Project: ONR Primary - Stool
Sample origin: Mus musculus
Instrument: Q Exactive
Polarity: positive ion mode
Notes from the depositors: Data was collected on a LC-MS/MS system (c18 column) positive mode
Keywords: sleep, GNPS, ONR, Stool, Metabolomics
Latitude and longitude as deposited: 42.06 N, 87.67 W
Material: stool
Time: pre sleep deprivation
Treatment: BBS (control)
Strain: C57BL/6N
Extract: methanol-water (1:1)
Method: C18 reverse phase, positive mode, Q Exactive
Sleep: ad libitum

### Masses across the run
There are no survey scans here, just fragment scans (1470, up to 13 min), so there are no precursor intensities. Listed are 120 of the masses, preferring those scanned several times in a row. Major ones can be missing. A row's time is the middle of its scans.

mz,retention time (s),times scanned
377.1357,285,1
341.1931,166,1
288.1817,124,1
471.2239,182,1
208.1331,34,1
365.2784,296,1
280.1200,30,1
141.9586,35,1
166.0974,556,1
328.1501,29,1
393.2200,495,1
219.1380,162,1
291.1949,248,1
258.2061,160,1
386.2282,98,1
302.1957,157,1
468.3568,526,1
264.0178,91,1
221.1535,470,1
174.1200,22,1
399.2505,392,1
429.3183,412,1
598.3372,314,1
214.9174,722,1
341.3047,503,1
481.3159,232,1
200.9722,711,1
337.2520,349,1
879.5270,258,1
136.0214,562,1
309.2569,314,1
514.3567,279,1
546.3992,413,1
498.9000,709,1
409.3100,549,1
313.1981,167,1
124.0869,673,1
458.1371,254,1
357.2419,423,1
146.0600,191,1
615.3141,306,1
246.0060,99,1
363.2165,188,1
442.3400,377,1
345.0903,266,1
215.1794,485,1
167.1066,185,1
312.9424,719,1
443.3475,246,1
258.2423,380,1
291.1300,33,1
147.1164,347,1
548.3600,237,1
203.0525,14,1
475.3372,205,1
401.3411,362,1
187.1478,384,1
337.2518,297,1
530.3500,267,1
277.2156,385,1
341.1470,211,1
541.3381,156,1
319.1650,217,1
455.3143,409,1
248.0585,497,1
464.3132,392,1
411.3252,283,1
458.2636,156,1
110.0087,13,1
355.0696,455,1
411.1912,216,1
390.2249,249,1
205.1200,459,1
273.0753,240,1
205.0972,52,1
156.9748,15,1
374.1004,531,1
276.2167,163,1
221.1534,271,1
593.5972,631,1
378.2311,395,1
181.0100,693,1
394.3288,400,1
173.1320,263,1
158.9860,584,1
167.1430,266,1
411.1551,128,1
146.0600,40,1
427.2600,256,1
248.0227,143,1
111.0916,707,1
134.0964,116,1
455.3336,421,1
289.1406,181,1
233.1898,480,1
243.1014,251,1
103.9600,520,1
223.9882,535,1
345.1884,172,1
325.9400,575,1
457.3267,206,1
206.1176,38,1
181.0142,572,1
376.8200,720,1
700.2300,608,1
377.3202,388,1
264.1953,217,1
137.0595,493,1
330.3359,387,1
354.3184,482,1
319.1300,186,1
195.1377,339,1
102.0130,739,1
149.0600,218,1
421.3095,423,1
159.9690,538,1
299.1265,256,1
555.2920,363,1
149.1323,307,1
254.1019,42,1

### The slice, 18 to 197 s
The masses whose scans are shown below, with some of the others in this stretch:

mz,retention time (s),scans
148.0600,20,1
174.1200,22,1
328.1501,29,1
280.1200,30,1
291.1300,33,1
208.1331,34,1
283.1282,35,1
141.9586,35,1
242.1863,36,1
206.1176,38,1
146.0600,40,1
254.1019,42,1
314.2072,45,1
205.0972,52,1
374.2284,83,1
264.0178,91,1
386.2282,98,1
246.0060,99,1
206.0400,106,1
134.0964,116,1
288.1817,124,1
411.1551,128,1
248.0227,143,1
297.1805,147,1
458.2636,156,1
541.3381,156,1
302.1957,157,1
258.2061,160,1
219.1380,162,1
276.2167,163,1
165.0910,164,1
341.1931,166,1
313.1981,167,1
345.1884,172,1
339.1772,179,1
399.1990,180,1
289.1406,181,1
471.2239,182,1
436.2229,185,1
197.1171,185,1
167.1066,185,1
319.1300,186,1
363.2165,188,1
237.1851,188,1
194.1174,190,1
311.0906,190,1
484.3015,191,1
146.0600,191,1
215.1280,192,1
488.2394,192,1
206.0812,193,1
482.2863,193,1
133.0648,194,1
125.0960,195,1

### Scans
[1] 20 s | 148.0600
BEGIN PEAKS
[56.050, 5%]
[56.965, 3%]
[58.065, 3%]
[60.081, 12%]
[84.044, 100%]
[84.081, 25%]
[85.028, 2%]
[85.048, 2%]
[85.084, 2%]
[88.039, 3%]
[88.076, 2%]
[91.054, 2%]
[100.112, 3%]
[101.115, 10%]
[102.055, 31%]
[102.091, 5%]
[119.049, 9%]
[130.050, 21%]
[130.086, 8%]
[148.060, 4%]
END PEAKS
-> The ion is C5H10NO4+. Class: Carboxylic acids and derivatives.
Assigned peaks:
- 56.050: C3H6N+ loss of C2H4O4
- 60.081: C3H10N+ loss of C2O4
- 84.044: C4H6NO+ loss of CH2O2 + H2O
- 102.055: C4H8NO2+ loss of CH2O2
- 130.050: C5H8NO3+ loss of H2O
- 148.060: precursor

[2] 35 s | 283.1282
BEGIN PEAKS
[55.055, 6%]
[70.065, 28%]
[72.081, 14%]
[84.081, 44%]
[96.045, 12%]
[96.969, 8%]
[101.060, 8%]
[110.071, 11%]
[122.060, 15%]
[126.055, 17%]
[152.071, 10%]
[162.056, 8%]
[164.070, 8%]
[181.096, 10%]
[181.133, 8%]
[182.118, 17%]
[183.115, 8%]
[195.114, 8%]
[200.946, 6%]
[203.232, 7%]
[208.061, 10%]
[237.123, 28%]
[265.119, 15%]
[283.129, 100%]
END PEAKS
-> Tentative composition C13H19N2O5+. Class: Carboxylic acids and derivatives.
Assigned peaks:
- 55.055: C4H7+
- 70.065: C4H8N+
- 72.081: C4H10N+
- 84.081: C5H10N+ loss of C8H9NO5
- 96.045: C5H6NO+ loss of C8H13NO4
- 101.060: C5H9O2+ loss of C8H10N2O3
- 122.060: C7H8NO+ loss of C6H11NO4
- 126.055: C6H8NO2+ loss of C7H11NO3
- 152.071: C8H10NO2+ loss of C5H9NO3
- 162.056: C9H8NO2+ loss of C4H11NO3
- 164.070: C9H10NO2+ loss of C4H9NO3
- 181.096: C9H13N2O2+ loss of C4H6O3
- 181.133: C10H17N2O+ loss of C3H2O4
- 182.118: C10H16NO2+ loss of C3H3NO3
- 237.123: C12H17N2O3+ loss of CH2O2
- 265.119: C13H17N2O4+ loss of H2O
- 283.129: precursor

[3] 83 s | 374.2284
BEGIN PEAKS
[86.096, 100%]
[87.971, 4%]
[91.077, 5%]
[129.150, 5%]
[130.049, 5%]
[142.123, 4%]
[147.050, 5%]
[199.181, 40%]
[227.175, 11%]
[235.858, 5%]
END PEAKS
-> Likely formula C17H31N3O6 ([M+H]+, ion C17H32N3O6+).
Chance of each structure for C17H31N3O6 [M+H]+:
- 6% Ile-Ile-Glu, CCC(C)C(N)C(=O)NC(C(=O)NC(CCC(=O)O)C(=O)O)C(C)CC
- 6% Leu-Leu-Glu, CC(C)CC(N)C(=O)NC(CC(C)C)C(=O)NC(CCC(=O)O)C(=O)O
- 5% Ile-Leu-Glu, CCC(C)C(N)C(=O)NC(CC(C)C)C(=O)NC(CCC(=O)O)C(=O)O
- 83% other
Assigned peaks:
- 86.096: C5H12N+
- 130.049: C5H8NO3+
- 142.123: C8H16NO+
- 199.181: C11H23N2O+ loss of C6H9NO5
- 227.175: C12H23N2O2+ loss of C5H9NO4

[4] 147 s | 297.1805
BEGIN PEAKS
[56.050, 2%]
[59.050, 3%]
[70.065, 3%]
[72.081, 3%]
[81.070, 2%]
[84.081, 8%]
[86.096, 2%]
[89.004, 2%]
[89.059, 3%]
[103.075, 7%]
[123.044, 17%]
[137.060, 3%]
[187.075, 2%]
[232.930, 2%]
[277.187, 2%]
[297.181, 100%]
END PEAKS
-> The ion is C15H25N2O4+.
Assigned peaks:
- 56.050: C3H6N+
- 59.050: C3H7O+
- 70.065: C4H8N+
- 72.081: C4H10N+
- 81.070: C6H9+
- 84.081: C5H10N+
- 86.096: C5H12N+
- 103.075: C5H11O2+ loss of C10H14N2O2
- 123.044: C7H7O2+ loss of C8H18N2O2
- 137.060: C8H9O2+ loss of C7H16N2O2
- 187.075: C12H11O2+
- 297.181: precursor

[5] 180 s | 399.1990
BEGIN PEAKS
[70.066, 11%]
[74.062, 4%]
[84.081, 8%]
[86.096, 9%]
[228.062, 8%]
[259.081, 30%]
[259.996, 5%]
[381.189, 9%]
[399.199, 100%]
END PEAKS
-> Best formula C22H24F2N4O as [M+H]+; not identified further.
Assigned peaks:
- 70.066: C4H8N+
- 84.081: C5H10N+
- 86.096: C5H12N+
- 228.062: C14H8F2N+ loss of C8H17N3O
- 259.081: C15H11F2NO+•
- 381.189: C22H23F2N4+ loss of H2O
- 399.199: precursor

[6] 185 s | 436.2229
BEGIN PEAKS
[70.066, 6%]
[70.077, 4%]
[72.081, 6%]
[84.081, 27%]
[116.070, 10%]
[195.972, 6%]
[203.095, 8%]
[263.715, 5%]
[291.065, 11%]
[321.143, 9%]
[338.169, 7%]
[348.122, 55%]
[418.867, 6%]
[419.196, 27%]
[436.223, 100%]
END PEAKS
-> Likely formula C25H29N3O4 ([M+H]+, ion C25H30N3O4+).
Chance of each structure for C25H29N3O4 [M+H]+:
- 22% Cadabicine, O=C1C=Cc2ccc(O)c(c2)Oc2ccc(cc2)C=CC(=O)NCCCNCCCCN1
- 6% O=C1C=Cc2ccc(cc2)Oc2cc(ccc2O)C=CC(=O)NCCCNCCCCN1 (in silico)
- 72% other
Assigned peaks:
- 70.066: C4H8N+
- 72.081: C4H10N+
- 84.081: C5H10N+
- 116.070: C5H10NO2+
- 291.065: C18H11O4+ loss of C7H19N3
- 348.122: C21H18NO4+ loss of C4H12N2
- 419.196: C25H27N2O4+ loss of NH3
- 436.223: precursor

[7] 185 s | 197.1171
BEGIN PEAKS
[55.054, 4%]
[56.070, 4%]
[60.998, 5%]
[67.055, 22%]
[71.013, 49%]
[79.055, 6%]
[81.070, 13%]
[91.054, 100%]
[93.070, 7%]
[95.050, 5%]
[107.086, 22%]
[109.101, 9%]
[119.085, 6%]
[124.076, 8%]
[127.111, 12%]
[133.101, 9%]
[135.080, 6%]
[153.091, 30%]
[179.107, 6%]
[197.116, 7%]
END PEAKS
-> The ion is C11H17O3+.
Assigned peaks:
- 55.054: C4H7+ loss of C7H10O3
- 67.055: C5H7+ loss of C6H10O3
- 71.013: C3H3O2+ loss of C8H14O
- 79.055: C6H7+ loss of C5H10O3
- 81.070: C6H9+ loss of C5H8O3
- 91.054: C7H7+ loss of C4H10O3
- 93.070: C7H9+ loss of C4H8O3
- 95.050: C6H7O+ loss of C5H10O2
- 107.086: C8H11+ loss of C3H6O3
- 109.101: C8H13+ loss of C3H4O3
- 119.085: C9H11+ loss of C2H6O3
- 127.111: C8H15O+ loss of C3H2O2
- 133.101: C10H13+ loss of CH2O2 + H2O
- 135.080: C9H11O+ loss of C2H6O2
- 153.091: C9H13O2+ loss of C2H4O
- 179.107: C11H15O2+ loss of H2O
- 197.116: precursor

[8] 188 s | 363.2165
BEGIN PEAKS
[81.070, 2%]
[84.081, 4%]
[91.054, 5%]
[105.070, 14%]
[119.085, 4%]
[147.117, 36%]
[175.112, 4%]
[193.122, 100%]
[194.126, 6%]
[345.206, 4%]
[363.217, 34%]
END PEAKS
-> Likely formula C21H30O5 ([M+H]+, ion C21H31O5+).
Assigned peaks:
- 91.054: C7H7+
- 105.070: C8H9+
- 119.085: C9H11+
- 147.117: C11H15+
- 175.112: C12H15O+ loss of C9H16O4
- 193.122: C12H17O2+ loss of C9H14O3
- 345.206: C21H29O4+ loss of H2O
- 363.217: precursor

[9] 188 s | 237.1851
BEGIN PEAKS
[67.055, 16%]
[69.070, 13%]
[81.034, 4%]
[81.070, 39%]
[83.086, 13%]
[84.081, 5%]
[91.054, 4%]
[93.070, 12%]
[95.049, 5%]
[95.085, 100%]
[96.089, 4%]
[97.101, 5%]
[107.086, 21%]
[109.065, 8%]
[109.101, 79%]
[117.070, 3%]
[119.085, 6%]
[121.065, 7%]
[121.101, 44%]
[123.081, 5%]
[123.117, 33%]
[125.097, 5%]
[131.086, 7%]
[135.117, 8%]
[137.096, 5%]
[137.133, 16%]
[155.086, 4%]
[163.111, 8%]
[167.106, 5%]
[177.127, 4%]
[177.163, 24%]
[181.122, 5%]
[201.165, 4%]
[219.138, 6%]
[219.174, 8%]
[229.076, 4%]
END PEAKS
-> Likely formula C15H24O2 ([M+H]+, ion C15H25O2+).
Assigned peaks:
- 67.055: C5H7+ loss of C10H18O2
- 69.070: C5H9+ loss of C10H16O2
- 81.070: C6H9+ loss of C9H16O2
- 83.086: C6H11+ loss of C9H14O2
- 91.054: C7H7+ loss of C8H18O2
- 93.070: C7H9+ loss of C8H16O2
- 95.049: C6H7O+ loss of C9H18O
- 95.085: C7H11+ loss of C8H14O2
- 97.101: C7H13+ loss of C8H12O2
- 107.086: C8H11+ loss of C7H14O2
- 109.065: C7H9O+ loss of C8H16O
- 109.101: C8H13+ loss of C7H12O2
- 119.085: C9H11+ loss of C6H14O2
- 121.065: C8H9O+ loss of C7H16O
- 121.101: C9H13+ loss of C6H12O2
- 123.081: C8H11O+ loss of C7H14O
- 123.117: C9H15+ loss of C6H10O2
- 125.097: C8H13O+ loss of C7H12O
- 135.117: C10H15+ loss of C5H10O2
- 137.096: C9H13O+ loss of C6H12O
- 137.133: C10H17+ loss of C5H8O2
- 163.111: C11H15O+ loss of C4H10O
- 167.106: C10H15O2+ loss of C5H10
- 177.163: C13H21+ loss of C2H4O2
- 181.122: C11H17O2+ loss of C4H8
- 219.174: C15H23O+ loss of H2O

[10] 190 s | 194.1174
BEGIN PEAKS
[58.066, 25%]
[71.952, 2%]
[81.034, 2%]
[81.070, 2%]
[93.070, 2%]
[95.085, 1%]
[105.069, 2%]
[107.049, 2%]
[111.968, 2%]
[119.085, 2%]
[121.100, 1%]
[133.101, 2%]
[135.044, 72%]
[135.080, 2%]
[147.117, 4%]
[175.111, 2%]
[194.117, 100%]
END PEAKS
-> [M]+ of C11H16NO2; a weak lead is (4-carboxyphenyl)methyl-trimethylazanium, C[N+](C)(C)Cc1ccc(C(=O)O)cc1 or something close to it.
Chance of each structure for C11H16NO2 [M]+:
- 49% (4-carboxyphenyl)methyl-trimethylazanium, C[N+](C)(C)Cc1ccc(C(=O)O)cc1
- 6% (3-carboxyphenyl)methyl-trimethylazanium, C[N+](C)(C)Cc1cccc(C(=O)O)c1
- 45% other
Assigned peaks:
- 58.066: C3H8N+ loss of C8H8O2
- 135.044: C8H7O2+ loss of C3H9N
- 194.117: precursor

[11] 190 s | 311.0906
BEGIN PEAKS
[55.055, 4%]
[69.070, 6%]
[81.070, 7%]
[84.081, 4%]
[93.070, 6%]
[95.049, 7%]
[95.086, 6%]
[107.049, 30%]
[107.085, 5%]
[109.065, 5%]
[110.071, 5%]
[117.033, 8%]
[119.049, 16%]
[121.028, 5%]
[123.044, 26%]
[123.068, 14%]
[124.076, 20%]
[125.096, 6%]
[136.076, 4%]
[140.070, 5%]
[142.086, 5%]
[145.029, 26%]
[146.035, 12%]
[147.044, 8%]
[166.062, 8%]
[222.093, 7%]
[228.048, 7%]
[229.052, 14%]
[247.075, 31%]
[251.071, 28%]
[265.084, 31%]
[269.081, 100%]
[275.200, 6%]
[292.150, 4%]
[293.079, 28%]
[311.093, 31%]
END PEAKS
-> The ion is C18H15O5+.
Assigned peaks:
- 55.055: C4H7+
- 81.070: C6H9+
- 93.070: C7H9+
- 95.049: C6H7O+
- 107.049: C7H7O+
- 109.065: C7H9O+
- 117.033: C8H5O+ loss of C10H10O4
- 119.049: C8H7O+ loss of C10H8O4
- 121.028: C7H5O2+ loss of C11H10O3
- 123.044: C7H7O2+ loss of C11H8O3
- 145.029: C9H5O2+ loss of C9H10O3
- 146.035: C9H6O2+•
- 147.044: C9H7O2+ loss of C9H8O3
- 247.075: C17H11O2+ loss of CH2O2 + H2O
- 251.071: C16H11O3+ loss of C2H4O2
- 269.081: C16H13O4+ loss of C2H2O
- 311.093: precursor

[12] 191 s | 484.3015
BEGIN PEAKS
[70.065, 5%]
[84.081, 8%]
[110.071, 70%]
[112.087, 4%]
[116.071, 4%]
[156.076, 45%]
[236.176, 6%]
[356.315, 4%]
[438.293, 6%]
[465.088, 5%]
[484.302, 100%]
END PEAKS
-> Likely formula C24H41N3O7 ([M+H]+, ion C24H42N3O7+). Class: Carboxylic acids and derivatives.
Chance of each structure for C24H41N3O7 [M+H]+:
- 11% CC(CCCCCCCCCC(=O)NC(Cc1cnc[nH]1)C(=O)O)OC1OC(C)C(O)CC1O (in silico)
- 89% other
Assigned peaks:
- 70.065: C4H8N+
- 84.081: C5H10N+
- 110.071: C5H8N3+
- 112.087: C5H10N3+
- 116.071: C5H10NO2+
- 156.076: C6H10N3O2+
- 236.176: C13H22N3O+
- 356.315: C21H42NO3+ loss of C3N2O4
- 484.302: precursor

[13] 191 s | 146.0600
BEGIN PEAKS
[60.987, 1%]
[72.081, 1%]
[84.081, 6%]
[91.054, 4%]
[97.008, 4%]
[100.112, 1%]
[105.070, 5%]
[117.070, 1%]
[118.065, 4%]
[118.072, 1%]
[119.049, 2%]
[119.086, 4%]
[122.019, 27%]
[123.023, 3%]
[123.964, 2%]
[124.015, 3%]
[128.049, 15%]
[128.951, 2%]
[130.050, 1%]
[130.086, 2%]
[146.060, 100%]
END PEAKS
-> The ion is C9H8NO+.

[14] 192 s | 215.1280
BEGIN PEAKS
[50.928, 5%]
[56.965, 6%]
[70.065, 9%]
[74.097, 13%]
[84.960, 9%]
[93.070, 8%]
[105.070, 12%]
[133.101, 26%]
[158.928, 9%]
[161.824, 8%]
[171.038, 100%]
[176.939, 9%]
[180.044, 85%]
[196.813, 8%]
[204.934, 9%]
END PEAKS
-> Tentative composition C11H19O4+. A better scan would help confirm this. Much of the strong signal is not assigned to this ion.

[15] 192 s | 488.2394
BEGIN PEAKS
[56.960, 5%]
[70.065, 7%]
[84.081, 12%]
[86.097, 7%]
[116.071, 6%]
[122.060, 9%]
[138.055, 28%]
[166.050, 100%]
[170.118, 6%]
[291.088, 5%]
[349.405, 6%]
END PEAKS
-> By mass alone: 170.118 C9H16NO2+, 138.055 C7H8NO2+, 122.060 C7H8NO+, 116.071 C5H10NO2+, 86.097 C5H12N+, 84.081 C5H10N+, 70.065 C4H8N+.

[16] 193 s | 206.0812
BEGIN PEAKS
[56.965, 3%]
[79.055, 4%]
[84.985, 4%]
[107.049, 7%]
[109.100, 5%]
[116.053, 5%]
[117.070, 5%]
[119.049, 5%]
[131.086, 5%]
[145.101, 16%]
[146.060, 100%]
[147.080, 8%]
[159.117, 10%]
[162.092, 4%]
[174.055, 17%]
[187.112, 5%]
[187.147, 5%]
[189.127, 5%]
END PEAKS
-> Likely formula C11H11NO3 ([M+H]+, ion C11H12NO3+).
Assigned peaks:
- 107.049: C7H7O+ loss of C4H5NO2
- 117.070: C9H9+ loss of C2H3NO3
- 119.049: C8H7O+ loss of C3H5NO2
- 131.086: C10H11+ loss of CHNO3
- 146.060: C9H8NO+ loss of C2H4O2
- 147.080: C10H11O+ loss of CHNO2
- 162.092: C10H12NO+ loss of CO2
- 174.055: C10H8NO2+ loss of CH4O

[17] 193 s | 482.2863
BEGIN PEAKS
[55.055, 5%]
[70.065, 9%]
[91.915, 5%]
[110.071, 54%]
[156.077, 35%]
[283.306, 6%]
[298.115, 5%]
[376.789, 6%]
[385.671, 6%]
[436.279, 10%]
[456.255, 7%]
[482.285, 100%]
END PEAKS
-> Likely formula C24H39N3O7 ([M+H]+, ion C24H40N3O7+).
Assigned peaks:
- 55.055: C4H7+
- 70.065: C4H8N+
- 110.071: C5H8N3+
- 156.077: C6H10N3O2+
- 436.279: C23H38N3O5+ loss of CH2O2
- 482.285: precursor

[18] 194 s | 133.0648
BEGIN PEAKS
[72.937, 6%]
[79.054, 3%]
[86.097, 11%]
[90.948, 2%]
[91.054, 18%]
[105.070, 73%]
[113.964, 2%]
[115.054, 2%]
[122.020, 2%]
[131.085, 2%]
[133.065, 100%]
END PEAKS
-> Losses from the precursor: CO to 105.070, C2H2O to 91.054. By mass alone: 105.070 C8H9+, 91.054 C7H7+, 86.097 C5H12N+.

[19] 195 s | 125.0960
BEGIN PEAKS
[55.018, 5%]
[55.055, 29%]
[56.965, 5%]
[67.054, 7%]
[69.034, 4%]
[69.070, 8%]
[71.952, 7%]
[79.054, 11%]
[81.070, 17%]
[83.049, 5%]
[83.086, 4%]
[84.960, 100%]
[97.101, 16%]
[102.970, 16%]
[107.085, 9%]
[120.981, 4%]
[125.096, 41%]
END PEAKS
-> Likely formula C8H12O ([M+H]+, ion C8H13O+). Much of the strong signal is not assigned to this ion.

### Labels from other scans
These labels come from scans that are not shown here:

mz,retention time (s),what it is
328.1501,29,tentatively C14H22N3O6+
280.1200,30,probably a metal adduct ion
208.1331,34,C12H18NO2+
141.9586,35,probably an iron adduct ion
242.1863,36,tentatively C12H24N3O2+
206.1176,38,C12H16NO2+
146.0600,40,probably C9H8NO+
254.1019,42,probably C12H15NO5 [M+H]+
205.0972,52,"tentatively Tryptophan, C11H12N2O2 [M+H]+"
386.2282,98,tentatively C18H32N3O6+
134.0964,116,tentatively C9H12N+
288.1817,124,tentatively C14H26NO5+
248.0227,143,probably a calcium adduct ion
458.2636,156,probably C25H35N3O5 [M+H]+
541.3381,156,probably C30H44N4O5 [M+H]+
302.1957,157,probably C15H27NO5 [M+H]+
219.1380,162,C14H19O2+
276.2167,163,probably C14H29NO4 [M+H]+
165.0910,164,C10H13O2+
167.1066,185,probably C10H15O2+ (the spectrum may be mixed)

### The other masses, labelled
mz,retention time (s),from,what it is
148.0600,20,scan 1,C5H10NO4+
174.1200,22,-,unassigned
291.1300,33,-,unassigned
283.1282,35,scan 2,tentatively C13H19N2O5+
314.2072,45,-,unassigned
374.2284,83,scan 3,probably C17H31N3O6 [M+H]+
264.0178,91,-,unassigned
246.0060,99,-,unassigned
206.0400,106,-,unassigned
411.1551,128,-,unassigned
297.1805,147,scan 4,C15H25N2O4+
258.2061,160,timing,probably [M+H-H2O]+ of the molecule that gives 276.2167 (C14H29NO4)
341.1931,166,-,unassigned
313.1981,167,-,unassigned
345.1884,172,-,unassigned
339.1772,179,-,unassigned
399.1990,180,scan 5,probably C22H24F2N4O [M+H]+
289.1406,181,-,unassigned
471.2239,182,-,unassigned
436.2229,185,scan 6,probably C25H29N3O4 [M+H]+
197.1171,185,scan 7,C11H17O3+
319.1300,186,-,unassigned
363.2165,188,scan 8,probably C21H30O5 [M+H]+
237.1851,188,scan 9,probably C15H24O2 [M+H]+
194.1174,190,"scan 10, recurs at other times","tentatively (4-carboxyphenyl)methyl-trimethylazanium or an isomer, C11H16NO2 [M]+, usually a lab contaminant (perhaps background, or a peak's tail)"
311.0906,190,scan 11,C18H15O5+
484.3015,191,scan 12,probably C24H41N3O7 [M+H]+
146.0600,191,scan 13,probably C9H8NO+
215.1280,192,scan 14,tentatively C11H19O4+ (the spectrum may be mixed)
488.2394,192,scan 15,unassigned
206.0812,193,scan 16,probably C11H11NO3 [M+H]+
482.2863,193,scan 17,probably C24H39N3O7 [M+H]+
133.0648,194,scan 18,unassigned
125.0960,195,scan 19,probably C8H12O [M+H]+ (the spectrum may be mixed)

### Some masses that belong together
- At 163 s, 2 masses probably come from one molecule, C14H29NO4: 276.2167 [M+H]+ and 258.2061 [M+H-H2O]+.